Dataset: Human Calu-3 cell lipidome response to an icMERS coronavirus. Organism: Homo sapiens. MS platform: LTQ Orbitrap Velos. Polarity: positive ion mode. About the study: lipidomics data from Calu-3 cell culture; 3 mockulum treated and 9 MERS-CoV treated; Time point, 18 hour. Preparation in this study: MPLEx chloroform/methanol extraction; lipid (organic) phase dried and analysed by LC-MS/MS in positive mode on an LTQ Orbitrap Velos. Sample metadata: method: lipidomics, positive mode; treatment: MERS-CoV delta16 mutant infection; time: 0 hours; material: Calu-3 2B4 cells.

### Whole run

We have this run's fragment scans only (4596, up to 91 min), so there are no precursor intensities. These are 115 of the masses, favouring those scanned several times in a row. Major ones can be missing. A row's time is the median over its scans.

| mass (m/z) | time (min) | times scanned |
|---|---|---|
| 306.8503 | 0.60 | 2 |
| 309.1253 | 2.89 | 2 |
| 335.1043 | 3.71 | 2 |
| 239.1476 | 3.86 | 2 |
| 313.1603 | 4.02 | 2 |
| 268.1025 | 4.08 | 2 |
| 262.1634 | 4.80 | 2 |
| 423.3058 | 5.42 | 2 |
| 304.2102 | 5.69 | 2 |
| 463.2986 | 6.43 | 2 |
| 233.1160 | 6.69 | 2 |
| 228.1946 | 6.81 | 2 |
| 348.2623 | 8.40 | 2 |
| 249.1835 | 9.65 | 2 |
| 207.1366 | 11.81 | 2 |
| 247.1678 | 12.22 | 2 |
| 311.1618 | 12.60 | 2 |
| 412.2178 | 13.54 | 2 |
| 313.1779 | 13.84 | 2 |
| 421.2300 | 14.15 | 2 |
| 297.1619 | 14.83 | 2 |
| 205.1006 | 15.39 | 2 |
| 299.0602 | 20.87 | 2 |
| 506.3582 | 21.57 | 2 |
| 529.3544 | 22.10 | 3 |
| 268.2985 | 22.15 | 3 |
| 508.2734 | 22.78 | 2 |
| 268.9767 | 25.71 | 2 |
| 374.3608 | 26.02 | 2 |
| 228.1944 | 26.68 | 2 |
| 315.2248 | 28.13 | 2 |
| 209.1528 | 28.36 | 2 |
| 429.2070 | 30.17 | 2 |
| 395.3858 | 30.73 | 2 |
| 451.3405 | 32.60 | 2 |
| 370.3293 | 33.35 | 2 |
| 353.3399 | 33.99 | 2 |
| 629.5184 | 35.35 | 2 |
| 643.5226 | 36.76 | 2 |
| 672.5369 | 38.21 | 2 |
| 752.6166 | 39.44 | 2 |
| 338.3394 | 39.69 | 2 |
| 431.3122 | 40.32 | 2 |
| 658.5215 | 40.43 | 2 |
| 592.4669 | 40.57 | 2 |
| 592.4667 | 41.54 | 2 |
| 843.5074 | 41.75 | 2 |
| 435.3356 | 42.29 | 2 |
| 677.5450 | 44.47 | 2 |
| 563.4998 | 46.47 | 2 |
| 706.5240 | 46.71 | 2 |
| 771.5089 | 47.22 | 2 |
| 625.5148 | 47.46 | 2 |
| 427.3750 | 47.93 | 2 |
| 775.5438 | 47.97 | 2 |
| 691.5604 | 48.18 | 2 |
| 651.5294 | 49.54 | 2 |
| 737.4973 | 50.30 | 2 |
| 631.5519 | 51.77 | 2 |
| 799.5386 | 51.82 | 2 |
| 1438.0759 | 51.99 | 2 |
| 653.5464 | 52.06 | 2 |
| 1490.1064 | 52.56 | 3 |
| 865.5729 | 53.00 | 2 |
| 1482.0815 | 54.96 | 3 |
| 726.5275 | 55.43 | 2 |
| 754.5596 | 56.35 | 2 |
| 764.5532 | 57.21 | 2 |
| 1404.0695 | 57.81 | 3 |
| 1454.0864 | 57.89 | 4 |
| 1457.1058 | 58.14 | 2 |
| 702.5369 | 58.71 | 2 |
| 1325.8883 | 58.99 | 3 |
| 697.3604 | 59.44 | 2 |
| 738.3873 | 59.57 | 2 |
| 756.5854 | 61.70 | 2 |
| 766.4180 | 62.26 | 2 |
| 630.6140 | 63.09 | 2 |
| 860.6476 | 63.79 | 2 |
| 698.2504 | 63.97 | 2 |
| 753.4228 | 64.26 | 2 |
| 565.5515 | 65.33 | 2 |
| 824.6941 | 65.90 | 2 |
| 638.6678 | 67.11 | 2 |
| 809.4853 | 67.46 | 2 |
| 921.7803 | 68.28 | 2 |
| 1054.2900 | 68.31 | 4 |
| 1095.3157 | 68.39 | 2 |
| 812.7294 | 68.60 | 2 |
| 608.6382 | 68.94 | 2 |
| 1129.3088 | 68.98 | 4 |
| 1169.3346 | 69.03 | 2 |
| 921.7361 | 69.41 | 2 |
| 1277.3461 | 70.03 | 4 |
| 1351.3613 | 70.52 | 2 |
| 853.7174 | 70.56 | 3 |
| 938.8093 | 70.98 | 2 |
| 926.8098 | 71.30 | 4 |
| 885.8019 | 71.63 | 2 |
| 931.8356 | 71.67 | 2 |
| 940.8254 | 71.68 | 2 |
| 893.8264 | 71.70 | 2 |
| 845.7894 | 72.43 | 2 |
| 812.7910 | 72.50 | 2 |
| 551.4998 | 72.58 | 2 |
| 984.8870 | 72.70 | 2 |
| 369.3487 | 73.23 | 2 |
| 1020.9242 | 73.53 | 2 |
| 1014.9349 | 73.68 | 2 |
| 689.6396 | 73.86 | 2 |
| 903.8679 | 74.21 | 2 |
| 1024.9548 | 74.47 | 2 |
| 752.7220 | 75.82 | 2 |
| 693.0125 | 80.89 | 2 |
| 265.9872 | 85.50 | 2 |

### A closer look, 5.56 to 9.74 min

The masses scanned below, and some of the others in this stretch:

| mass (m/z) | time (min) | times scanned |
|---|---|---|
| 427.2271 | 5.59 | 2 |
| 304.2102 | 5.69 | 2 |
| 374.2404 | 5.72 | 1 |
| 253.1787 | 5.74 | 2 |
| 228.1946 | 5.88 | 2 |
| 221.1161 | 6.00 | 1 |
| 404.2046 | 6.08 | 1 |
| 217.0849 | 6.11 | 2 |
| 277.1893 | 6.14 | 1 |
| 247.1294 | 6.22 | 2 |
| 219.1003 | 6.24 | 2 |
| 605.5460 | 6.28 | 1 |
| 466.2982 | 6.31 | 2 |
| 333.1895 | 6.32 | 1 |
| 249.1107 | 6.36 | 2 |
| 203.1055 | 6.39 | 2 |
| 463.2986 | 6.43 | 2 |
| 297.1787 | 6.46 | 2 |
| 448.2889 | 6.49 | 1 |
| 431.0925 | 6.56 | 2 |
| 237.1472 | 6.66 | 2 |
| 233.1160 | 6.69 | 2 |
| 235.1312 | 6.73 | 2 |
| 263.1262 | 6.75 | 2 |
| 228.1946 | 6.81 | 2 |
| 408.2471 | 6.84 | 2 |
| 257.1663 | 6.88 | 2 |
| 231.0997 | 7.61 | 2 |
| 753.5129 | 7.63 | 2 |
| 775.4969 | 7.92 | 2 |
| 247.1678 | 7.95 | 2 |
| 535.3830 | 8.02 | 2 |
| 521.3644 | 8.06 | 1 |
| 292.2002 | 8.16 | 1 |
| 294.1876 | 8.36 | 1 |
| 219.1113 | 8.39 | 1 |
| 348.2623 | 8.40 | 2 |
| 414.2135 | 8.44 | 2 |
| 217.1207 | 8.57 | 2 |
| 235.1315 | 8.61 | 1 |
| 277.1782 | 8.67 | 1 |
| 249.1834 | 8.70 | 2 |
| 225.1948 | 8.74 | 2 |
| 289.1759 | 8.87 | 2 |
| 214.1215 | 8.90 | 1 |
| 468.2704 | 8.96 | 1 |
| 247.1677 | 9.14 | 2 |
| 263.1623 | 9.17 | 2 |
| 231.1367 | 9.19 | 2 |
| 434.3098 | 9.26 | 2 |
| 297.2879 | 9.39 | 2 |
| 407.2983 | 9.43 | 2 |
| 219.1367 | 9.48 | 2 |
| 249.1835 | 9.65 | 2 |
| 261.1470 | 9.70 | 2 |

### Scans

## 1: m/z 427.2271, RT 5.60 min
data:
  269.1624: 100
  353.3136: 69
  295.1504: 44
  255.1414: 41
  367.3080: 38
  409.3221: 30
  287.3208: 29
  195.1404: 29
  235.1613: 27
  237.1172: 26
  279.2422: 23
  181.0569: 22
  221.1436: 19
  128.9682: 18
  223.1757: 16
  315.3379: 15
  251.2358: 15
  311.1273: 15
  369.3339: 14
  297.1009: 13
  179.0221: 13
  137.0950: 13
Composition C20H36NaO8+; not identified further. A better scan would help confirm this. Much of the strong signal is not assigned to this ion.

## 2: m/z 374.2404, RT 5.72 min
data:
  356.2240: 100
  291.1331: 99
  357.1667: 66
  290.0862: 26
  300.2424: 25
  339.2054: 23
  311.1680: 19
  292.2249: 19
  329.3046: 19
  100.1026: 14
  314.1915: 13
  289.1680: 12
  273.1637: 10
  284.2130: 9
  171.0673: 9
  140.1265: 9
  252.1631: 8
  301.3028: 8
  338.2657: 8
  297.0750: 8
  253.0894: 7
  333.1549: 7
Precursor loses H2O + NH3 to 339.2054, C2H2O3 to 300.2424. No formula scored well. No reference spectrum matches.

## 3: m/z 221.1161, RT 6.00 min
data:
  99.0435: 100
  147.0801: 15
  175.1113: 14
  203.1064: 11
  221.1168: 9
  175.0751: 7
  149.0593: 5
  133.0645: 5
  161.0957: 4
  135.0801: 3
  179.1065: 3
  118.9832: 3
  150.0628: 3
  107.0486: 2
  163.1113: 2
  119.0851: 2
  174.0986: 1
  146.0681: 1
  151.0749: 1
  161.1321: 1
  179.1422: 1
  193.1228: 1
Likely formula C13H16O3 ([M+H]+, ion C13H17O3+). (p = 0.97).
Peaks: 221.1168: precursor; 203.1064: C13H15O2+ (loss of H2O); 175.1113: C12H15O+ (loss of CH2O2); 175.0751: C11H11O2+ (loss of C2H6O); 161.0957: C11H13O+ (loss of C2H4O2); 149.0593: C9H9O2+ (loss of C4H8O); 147.0801: C10H11O+ (loss of C3H6O2); 133.0645: C9H9O+ (loss of C4H8O2); 99.0435: C5H7O2+
Possible structures for C13H16O3 [M+H]+ (probability): 5-(4-ethoxyphenyl)-5-methyloxolan-2-one, CCOc1ccc(C2(C)CCC(=O)O2)cc1 (10%); 1-(4-ethoxyphenyl)pentane-1,4-dione, CCOc1ccc(C(=O)CCC(C)=O)cc1 (4%); something else (86%)

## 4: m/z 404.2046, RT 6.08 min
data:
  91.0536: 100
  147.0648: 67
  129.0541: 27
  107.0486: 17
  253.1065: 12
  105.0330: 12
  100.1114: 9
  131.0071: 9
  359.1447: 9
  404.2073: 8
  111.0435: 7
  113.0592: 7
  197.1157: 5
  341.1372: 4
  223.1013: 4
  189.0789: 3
Composition C22H30NO6+; not identified further. (p = 0.94).
Peaks: 404.2073: precursor; 341.1372: C20H21O5+; 253.1065: C13H17O5+; 197.1157: C11H17O3+; 147.0648: C6H11O4+; 129.0541: C6H9O3+; 113.0592: C6H9O2+; 111.0435: C6H7O2+; 107.0486: C7H7O+; 105.0330: C7H5O+; 91.0536: C7H7+

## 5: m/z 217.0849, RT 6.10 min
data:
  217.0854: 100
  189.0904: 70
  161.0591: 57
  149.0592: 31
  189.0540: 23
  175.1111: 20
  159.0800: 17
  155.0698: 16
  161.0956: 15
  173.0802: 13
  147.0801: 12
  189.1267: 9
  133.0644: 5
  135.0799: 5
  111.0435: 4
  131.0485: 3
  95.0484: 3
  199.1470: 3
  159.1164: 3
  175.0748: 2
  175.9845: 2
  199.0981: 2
Composition C13H13O3+; not identified further. (p = 1.00).
Peaks: 217.0854: precursor; 189.0904: C12H13O2+ (loss of CO); 189.0540: C11H9O3+ (loss of C2H4); 161.0956: C11H13O+ (loss of C2O2); 161.0591: C10H9O2+ (loss of C3H4O); 159.0800: C11H11O+ (loss of C2H2O2); 149.0592: C9H9O2+ (loss of C4H4O); 147.0801: C10H11O+ (loss of C3H2O2); 135.0799: C9H11O+ (loss of C4H2O2); 133.0644: C9H9O+ (loss of C4H4O2); 131.0485: C9H7O+ (loss of C4H6O2); 111.0435: C6H7O2+; 95.0484: C6H7O+

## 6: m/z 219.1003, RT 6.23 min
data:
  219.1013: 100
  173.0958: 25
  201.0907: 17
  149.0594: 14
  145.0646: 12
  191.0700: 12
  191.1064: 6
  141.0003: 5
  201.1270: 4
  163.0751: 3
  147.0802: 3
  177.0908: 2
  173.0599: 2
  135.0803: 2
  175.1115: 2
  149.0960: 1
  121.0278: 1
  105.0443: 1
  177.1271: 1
Composition C13H15O3+; not identified further. (p = 1.00).
Peaks: 219.1013: precursor; 201.0907: C13H13O2+ (loss of H2O); 191.1064: C12H15O2+ (loss of CO); 191.0700: C11H11O3+ (loss of C2H4); 177.0908: C11H13O2+ (loss of C2H2O); 175.1115: C12H15O+ (loss of CO2); 173.0958: C12H13O+ (loss of CH2O2); 173.0599: C11H9O2+ (loss of C2H6O); 163.0751: C10H11O2+ (loss of C3H4O); 149.0594: C9H9O2+ (loss of C4H6O); 147.0802: C10H11O+ (loss of C3H4O2); 145.0646: C10H9O+ (loss of C3H6O2); 135.0803: C9H11O+ (loss of C4H4O2)

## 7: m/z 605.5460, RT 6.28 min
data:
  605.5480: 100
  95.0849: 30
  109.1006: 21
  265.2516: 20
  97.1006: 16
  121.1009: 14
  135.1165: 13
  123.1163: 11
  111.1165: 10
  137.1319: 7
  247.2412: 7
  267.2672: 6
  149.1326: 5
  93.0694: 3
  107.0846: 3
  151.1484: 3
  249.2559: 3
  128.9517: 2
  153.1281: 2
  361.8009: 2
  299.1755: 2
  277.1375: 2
Likely formula C39H74O5 ([M+H-H2O]+, ion C39H73O4+). (p = 0.93). Likely class: Glycerolipids.
Peaks: 605.5480: precursor; 267.2672: C18H35O+; 265.2516: C18H33O+; 249.2559: C18H33+; 247.2412: C18H31+; 151.1484: C11H19+; 149.1326: C11H17+; 137.1319: C10H17+; 135.1165: C10H15+; 123.1163: C9H15+; 121.1009: C9H13+; 111.1165: C8H15+; 109.1006: C8H13+; 107.0846: C8H11+; 97.1006: C7H13+; 95.0849: C7H11+; 93.0694: C7H9+

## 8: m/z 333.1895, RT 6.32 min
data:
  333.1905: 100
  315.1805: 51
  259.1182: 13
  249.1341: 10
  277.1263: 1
Likely formula C17H24N4O3 ([M+H]+, ion C17H25N4O3+). (p = 0.99).
Peaks: 333.1905: precursor; 315.1805: C17H23N4O2+ (loss of H2O); 259.1182: C13H15N4O2+ (loss of C4H10O); 249.1341: C12H17N4O2+ (loss of C5H8O)
Possible structures for C17H24N4O3 [M+H]+ (probability): CN(C)c1cc2c(cc1NC(=O)C(C)(C)C)n(C)c(=O)c(=O)n2C (13%); CC(C)c1cnc2c(c1NC(=O)C(C)(C)C)c(=O)n(C)c(=O)n2C (7%); CCCc1cnc2c(c1NC(=O)C(C)(C)C)c(=O)n(C)c(=O)n2C (5%); something else (75%)

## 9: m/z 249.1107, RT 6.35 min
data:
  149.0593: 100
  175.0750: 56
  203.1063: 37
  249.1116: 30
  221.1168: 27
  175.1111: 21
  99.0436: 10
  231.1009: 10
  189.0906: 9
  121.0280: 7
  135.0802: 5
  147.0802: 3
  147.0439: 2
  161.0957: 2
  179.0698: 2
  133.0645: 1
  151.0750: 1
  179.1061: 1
Composition C14H17O4+; not identified further. (p = 1.00).
Peaks: 249.1116: precursor; 231.1009: C14H15O3+ (loss of H2O); 221.1168: C13H17O3+ (loss of CO); 203.1063: C13H15O2+ (loss of CH2O2); 189.0906: C12H13O2+ (loss of C2H4O2); 175.1111: C12H15O+ (loss of C2H2O3); 175.0750: C11H11O2+ (loss of C3H6O2); 149.0593: C9H9O2+; 135.0802: C9H11O+; 121.0280: C7H5O2+; 99.0436: C5H7O2+

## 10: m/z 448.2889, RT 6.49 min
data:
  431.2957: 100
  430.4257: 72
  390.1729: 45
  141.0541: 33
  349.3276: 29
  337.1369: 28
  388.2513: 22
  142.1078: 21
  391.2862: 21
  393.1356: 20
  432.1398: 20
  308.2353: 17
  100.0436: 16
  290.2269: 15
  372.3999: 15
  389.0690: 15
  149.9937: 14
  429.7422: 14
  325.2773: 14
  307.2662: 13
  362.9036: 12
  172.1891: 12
Fragments with one fitting formula: 142.1078 C5H12N5+, 141.0541 C7H9O3+. No formula scored well. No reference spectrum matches.

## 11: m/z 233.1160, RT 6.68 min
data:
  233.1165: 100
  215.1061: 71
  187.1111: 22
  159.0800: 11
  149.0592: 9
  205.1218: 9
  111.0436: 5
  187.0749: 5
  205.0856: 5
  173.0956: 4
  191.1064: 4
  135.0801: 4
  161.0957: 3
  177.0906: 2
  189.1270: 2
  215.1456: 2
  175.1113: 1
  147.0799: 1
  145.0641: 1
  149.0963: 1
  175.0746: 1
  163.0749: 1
Composition C14H17O3+; not identified further. (p = 0.99).
Peaks: 233.1165: precursor; 215.1061: C14H15O2+ (loss of H2O); 205.1218: C13H17O2+ (loss of CO); 205.0856: C12H13O3+ (loss of C2H4); 191.1064: C12H15O2+ (loss of C2H2O); 187.1111: C13H15O+ (loss of CH2O2); 187.0749: C12H11O2+ (loss of C2H6O); 173.0956: C12H13O+ (loss of C2H4O2); 159.0800: C11H11O+ (loss of C3H6O2); 149.0592: C9H9O2+ (loss of C5H8O); 135.0801: C9H11O+ (loss of C5H6O2); 111.0436: C6H7O2+

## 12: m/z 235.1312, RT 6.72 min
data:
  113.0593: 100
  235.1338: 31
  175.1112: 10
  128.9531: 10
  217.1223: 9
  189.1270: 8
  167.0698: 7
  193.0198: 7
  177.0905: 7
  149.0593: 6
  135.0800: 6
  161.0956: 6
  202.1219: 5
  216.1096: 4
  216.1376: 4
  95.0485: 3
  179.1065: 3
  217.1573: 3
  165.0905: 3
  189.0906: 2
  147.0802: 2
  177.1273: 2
Composition C14H19O3+; not identified further. (p = 0.99).
Peaks: 235.1338: precursor; 217.1223: C14H17O2+ (loss of H2O); 189.1270: C13H17O+ (loss of CH2O2); 177.0905: C11H13O2+ (loss of C3H6O); 175.1112: C12H15O+ (loss of C2H4O2); 167.0698: C9H11O3+ (loss of C5H8); 161.0956: C11H13O+ (loss of C3H6O2); 149.0593: C9H9O2+ (loss of C5H10O); 135.0800: C9H11O+; 113.0593: C6H9O2+

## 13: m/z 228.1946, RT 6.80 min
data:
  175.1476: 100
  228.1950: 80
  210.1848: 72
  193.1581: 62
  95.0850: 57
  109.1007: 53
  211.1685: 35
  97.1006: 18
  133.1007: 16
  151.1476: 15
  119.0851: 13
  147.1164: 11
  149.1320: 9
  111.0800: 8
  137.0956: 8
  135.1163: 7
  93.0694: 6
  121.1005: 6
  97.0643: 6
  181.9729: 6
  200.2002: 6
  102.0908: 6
Composition C13H26NO2+; not identified further. (p = 1.00). Likely class: Fatty Acyls.
Peaks: 228.1950: precursor; 211.1685: C13H23O2+ (loss of NH3); 210.1848: C13H24NO+ (loss of H2O); 200.2002: C12H26NO+ (loss of CO); 193.1581: C13H21O+ (loss of H2O + NH3); 175.1476: C13H19+ (loss of 2 H2O + NH3); 151.1476: C11H19+ (loss of C2H7NO2); 149.1320: C11H17+; 147.1164: C11H15+; 135.1163: C10H15+; 133.1007: C10H13+; 121.1005: C9H13+; 119.0851: C9H11+; 111.0800: C7H11O+; 109.1007: C8H13+; 102.0908: C5H12NO+; 97.1006: C7H13+; 97.0643: C6H9O+; 95.0850: C7H11+; 93.0694: C7H9+

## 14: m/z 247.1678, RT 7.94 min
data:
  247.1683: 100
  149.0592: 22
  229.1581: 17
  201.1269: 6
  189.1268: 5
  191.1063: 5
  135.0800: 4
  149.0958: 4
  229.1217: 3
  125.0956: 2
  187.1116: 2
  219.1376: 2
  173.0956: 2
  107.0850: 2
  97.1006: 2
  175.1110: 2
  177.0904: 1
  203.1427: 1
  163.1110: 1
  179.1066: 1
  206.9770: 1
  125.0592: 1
Composition C16H23O2+; not identified further. (p = 1.00).
Peaks: 247.1683: precursor; 229.1581: C16H21O+ (loss of H2O); 219.1376: C14H19O2+ (loss of C2H4); 203.1427: C14H19O+ (loss of C2H4O); 201.1269: C14H17O+ (loss of C2H6O); 191.1063: C12H15O2+ (loss of C4H8); 189.1268: C13H17O+ (loss of C3H6O); 187.1116: C13H15O+ (loss of C3H8O); 179.1066: C11H15O2+ (loss of C5H8); 177.0904: C11H13O2+ (loss of C5H10); 175.1110: C12H15O+ (loss of C4H8O); 173.0956: C12H13O+ (loss of C4H10O); 163.1110: C11H15O+ (loss of C5H8O); 149.0958: C10H13O+ (loss of C6H10O); 149.0592: C9H9O2+ (loss of C7H14); 135.0800: C9H11O+; 125.0956: C8H13O+; 107.0850: C8H11+; 97.1006: C7H13+

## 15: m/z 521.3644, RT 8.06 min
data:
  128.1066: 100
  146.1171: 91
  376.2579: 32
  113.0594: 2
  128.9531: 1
Fragments with one fitting formula: 146.1171 C7H16NO2+, 128.1066 C7H14NO+. No formula scored well. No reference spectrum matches.

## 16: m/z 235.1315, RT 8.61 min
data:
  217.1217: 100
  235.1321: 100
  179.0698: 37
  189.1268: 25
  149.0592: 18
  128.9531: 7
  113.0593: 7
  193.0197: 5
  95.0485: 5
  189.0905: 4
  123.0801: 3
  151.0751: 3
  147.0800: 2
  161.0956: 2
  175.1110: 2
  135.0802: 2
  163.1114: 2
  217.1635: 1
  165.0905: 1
Likely formula C14H18O3 ([M+H]+, ion C14H19O3+). (p = 0.98).
Peaks: 235.1321: precursor; 217.1217: C14H17O2+ (loss of H2O); 189.1268: C13H17O+ (loss of CH2O2); 189.0905: C12H13O2+ (loss of C2H6O); 179.0698: C10H11O3+ (loss of C4H8); 149.0592: C9H9O2+ (loss of C5H10O); 113.0593: C6H9O2+; 95.0485: C6H7O+
Possible structures for C14H18O3 [M+H]+ (probability): CCOc1ccc(C2(C(=O)O)CC2(C)C)cc1 (6%); 3-(4-ethoxyphenyl)-4-methylpent-2-enoic acid, CCOc1ccc(C(=CC(=O)O)C(C)C)cc1 (4%); something else (90%)

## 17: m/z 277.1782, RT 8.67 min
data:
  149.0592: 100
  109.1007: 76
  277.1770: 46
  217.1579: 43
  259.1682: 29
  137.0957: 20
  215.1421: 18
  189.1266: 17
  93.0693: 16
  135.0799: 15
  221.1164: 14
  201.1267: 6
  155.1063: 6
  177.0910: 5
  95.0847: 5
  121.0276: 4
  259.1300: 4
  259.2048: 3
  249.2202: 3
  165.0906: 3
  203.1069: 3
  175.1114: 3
Composition C17H25O3+; not identified further. (p = 1.00).
Peaks: 277.1770: precursor; 259.1682: C17H23O2+ (loss of H2O); 221.1164: C13H17O3+ (loss of C4H8); 217.1579: C15H21O+ (loss of C2H4O2); 215.1421: C15H19O+ (loss of C2H6O2); 201.1267: C14H17O+ (loss of C3H8O2); 189.1266: C13H17O+ (loss of C4H8O2); 177.0910: C11H13O2+; 155.1063: C9H15O2+; 149.0592: C9H9O2+; 137.0957: C9H13O+; 135.0799: C9H11O+; 121.0276: C7H5O2+; 109.1007: C8H13+; 95.0847: C7H11+; 93.0693: C7H9+

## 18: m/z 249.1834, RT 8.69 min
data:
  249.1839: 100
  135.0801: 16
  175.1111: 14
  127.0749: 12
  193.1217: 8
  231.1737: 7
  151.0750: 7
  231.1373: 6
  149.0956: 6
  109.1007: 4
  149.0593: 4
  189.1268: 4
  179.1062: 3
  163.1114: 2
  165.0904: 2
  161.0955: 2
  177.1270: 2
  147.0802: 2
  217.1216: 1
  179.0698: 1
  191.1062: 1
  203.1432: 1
Composition C16H25O2+; not identified further. (p = 1.00).
Peaks: 249.1839: precursor; 231.1737: C16H23O+ (loss of H2O); 203.1432: C14H19O+ (loss of C2H6O); 193.1217: C12H17O2+ (loss of C4H8); 191.1062: C12H15O2+ (loss of C4H10); 189.1268: C13H17O+ (loss of C3H8O); 179.1062: C11H15O2+ (loss of C5H10); 177.1270: C12H17O+ (loss of C4H8O); 175.1111: C12H15O+ (loss of C4H10O); 165.0904: C10H13O2+ (loss of C6H12); 163.1114: C11H15O+ (loss of C5H10O); 161.0955: C11H13O+ (loss of C5H12O); 151.0750: C9H11O2+ (loss of C7H14); 149.0956: C10H13O+; 149.0593: C9H9O2+; 147.0802: C10H11O+; 135.0801: C9H11O+; 127.0749: C7H11O2+; 109.1007: C8H13+

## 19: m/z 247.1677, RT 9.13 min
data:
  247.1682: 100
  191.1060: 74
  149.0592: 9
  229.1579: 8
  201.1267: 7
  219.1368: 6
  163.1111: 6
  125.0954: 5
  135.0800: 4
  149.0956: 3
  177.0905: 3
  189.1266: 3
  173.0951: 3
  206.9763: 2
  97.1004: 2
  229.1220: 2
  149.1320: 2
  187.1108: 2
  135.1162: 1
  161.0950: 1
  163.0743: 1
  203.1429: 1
Likely formula C16H22O2 ([M+H]+, ion C16H23O2+). (p = 0.77).
Peaks: 247.1682: precursor; 229.1579: C16H21O+ (loss of H2O); 219.1368: C14H19O2+ (loss of C2H4); 201.1267: C14H17O+ (loss of C2H6O); 191.1060: C12H15O2+ (loss of C4H8); 177.0905: C11H13O2+ (loss of C5H10); 163.1111: C11H15O+ (loss of C5H8O); 149.0956: C10H13O+ (loss of C6H10O); 149.0592: C9H9O2+ (loss of C7H14); 135.0800: C9H11O+; 125.0954: C8H13O+

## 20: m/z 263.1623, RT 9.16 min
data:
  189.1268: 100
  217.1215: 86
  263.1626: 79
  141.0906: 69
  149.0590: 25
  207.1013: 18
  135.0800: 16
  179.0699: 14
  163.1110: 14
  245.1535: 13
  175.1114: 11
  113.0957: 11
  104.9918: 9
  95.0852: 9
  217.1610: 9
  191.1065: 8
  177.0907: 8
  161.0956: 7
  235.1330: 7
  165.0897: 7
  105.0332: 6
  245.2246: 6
Likely formula C16H22O3 ([M+H]+, ion C16H23O3+). (p = 0.89).
Peaks: 263.1626: precursor; 245.1535: C16H21O2+ (loss of H2O); 235.1330: C14H19O3+ (loss of C2H4); 217.1215: C14H17O2+ (loss of C2H6O); 207.1013: C12H15O3+ (loss of C4H8); 191.1065: C12H15O2+ (loss of C4H8O); 189.1268: C13H17O+ (loss of C3H6O2); 179.0699: C10H11O3+ (loss of C6H12); 177.0907: C11H13O2+ (loss of C5H10O); 175.1114: C12H15O+ (loss of C4H8O2); 165.0897: C10H13O2+ (loss of C6H10O); 163.1110: C11H15O+; 161.0956: C11H13O+; 149.0590: C9H9O2+; 141.0906: C8H13O2+; 135.0800: C9H11O+; 113.0957: C7H13O+; 105.0332: C7H5O+; 95.0852: C7H11+

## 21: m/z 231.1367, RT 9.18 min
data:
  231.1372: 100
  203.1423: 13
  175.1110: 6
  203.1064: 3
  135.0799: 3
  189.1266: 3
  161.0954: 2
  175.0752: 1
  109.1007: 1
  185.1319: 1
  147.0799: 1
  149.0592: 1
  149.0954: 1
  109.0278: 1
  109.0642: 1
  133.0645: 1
Composition C15H19O2+; not identified further. (p = 1.00).
Peaks: 231.1372: precursor; 203.1423: C14H19O+ (loss of CO); 203.1064: C13H15O2+ (loss of C2H4); 189.1266: C13H17O+ (loss of C2H2O); 185.1319: C14H17+ (loss of CH2O2); 175.1110: C12H15O+ (loss of C3H4O); 175.0752: C11H11O2+ (loss of C4H8); 161.0954: C11H13O+ (loss of C4H6O); 149.0954: C10H13O+ (loss of C5H6O); 149.0592: C9H9O2+ (loss of C6H10); 147.0799: C10H11O+ (loss of C5H8O); 135.0799: C9H11O+ (loss of C6H8O); 133.0645: C9H9O+ (loss of C6H10O); 109.1007: C8H13+; 109.0642: C7H9O+; 109.0278: C6H5O2+

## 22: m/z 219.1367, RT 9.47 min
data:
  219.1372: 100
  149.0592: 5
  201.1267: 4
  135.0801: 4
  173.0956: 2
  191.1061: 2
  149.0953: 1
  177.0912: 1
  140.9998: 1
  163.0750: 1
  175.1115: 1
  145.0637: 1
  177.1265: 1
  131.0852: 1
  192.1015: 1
Composition C14H19O2+; not identified further. (p = 1.00).
Peaks: 219.1372: precursor; 201.1267: C14H17O+ (loss of H2O); 191.1061: C12H15O2+ (loss of C2H4); 177.1265: C12H17O+ (loss of C2H2O); 177.0912: C11H13O2+ (loss of C3H6); 175.1115: C12H15O+ (loss of C2H4O); 173.0956: C12H13O+ (loss of C2H6O); 163.0750: C10H11O2+ (loss of C4H8); 149.0953: C10H13O+ (loss of C4H6O); 149.0592: C9H9O2+ (loss of C5H10); 145.0637: C10H9O+ (loss of C4H10O); 135.0801: C9H11O+ (loss of C5H8O); 131.0852: C10H11+ (loss of C4H8O2)

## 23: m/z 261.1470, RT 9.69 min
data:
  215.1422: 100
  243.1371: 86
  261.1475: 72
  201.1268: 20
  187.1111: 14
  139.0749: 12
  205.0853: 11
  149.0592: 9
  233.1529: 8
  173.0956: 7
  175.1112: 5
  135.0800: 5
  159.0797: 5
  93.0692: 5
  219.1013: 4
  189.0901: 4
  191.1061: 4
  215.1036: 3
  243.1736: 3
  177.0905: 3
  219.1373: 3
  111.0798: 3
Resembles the [M+H-H2O]+ spectrum of parthenolide (C=C1C(=O)OC2C1CCC(C)=CCCC1(C)OC21, m/z 231.1380); the precursor differs by +CH2O. That gives C16H21O3+. The scaffold is a hypothesis.
Peaks: 261.1475: precursor; 243.1371: C16H19O2+ (loss of H2O); 233.1529: C15H21O2+ (loss of CO); 219.1373: C14H19O2+ (loss of C2H2O); 219.1013: C13H15O3+ (loss of C3H6); 215.1422: C15H19O+ (loss of CH2O2); 205.0853: C12H13O3+ (loss of C4H8); 201.1268: C14H17O+ (loss of C2H4O2); 191.1061: C12H15O2+ (loss of C4H6O); 189.0901: C12H13O2+ (loss of C4H8O); 187.1111: C13H15O+ (loss of C3H6O2); 177.0905: C11H13O2+ (loss of C5H8O); 175.1112: C12H15O+ (loss of C4H6O2); 173.0956: C12H13O+ (loss of C4H8O2); 159.0797: C11H11O+; 149.0592: C9H9O2+; 135.0800: C9H11O+; 111.0798: C7H11O+; 93.0692: C7H9+

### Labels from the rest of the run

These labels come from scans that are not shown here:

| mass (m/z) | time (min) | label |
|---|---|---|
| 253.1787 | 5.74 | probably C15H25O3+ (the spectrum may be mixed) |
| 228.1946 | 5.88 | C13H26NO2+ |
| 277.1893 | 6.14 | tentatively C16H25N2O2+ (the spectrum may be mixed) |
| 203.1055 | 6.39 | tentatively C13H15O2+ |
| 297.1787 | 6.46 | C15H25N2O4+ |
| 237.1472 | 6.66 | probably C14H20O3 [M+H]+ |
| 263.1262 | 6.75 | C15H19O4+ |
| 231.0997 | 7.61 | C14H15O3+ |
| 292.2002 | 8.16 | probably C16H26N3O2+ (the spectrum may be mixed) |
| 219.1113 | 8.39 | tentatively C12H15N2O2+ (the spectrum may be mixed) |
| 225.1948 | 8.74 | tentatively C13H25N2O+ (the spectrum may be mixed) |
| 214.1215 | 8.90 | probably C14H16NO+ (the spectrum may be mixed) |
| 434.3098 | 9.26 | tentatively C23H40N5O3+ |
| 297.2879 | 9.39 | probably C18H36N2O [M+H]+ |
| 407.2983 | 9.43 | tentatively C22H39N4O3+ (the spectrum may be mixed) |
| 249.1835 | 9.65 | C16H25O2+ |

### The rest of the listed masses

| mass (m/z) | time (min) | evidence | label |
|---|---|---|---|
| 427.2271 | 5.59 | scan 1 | probably C20H36NaO8+ (the spectrum may be mixed) |
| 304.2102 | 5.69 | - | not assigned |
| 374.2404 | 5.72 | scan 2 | not assigned |
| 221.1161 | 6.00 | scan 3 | probably C13H16O3 [M+H]+ |
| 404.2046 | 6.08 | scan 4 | C22H30NO6+ |
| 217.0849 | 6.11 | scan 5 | C13H13O3+ |
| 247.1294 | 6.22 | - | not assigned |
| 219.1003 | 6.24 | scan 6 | C13H15O3+ |
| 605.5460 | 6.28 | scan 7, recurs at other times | probably C39H74O5 [M+H-H2O]+ (perhaps background, or a peak's tail) |
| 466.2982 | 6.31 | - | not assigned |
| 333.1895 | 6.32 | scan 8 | probably C17H24N4O3 [M+H]+ |
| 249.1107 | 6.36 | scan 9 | C14H17O4+ |
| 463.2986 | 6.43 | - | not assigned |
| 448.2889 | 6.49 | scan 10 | not assigned |
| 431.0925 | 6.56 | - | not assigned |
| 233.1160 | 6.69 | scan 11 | C14H17O3+ |
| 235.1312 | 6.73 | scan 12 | C14H19O3+ |
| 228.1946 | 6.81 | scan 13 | C13H26NO2+ |
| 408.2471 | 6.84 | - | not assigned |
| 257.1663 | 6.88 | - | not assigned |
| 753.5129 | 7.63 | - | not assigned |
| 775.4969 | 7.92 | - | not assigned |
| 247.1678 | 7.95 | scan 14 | C16H23O2+ |
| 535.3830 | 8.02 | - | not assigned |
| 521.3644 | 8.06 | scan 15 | not assigned |
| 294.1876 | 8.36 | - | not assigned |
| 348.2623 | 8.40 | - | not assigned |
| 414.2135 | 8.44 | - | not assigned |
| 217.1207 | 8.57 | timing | probably [M+H-H2O]+ of the molecule that gives 235.1315 (C14H18O3) |
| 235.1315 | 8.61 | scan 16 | probably C14H18O3 [M+H]+ |
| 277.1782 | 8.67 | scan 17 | C17H25O3+ |
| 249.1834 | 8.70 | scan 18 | C16H25O2+ |
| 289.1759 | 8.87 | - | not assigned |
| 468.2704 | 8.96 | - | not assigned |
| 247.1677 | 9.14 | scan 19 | probably C16H22O2 [M+H]+ |
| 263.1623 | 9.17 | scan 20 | probably C16H22O3 [M+H]+ |
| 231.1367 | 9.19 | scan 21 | C15H19O2+ |
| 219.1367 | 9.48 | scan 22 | C14H19O2+ |
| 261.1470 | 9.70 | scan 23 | C16H21O3+ |

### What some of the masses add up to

- At 8.61 min, 2 masses probably come from one molecule, C14H18O3: 235.1315 [M+H]+ and 217.1207 [M+H-H2O]+.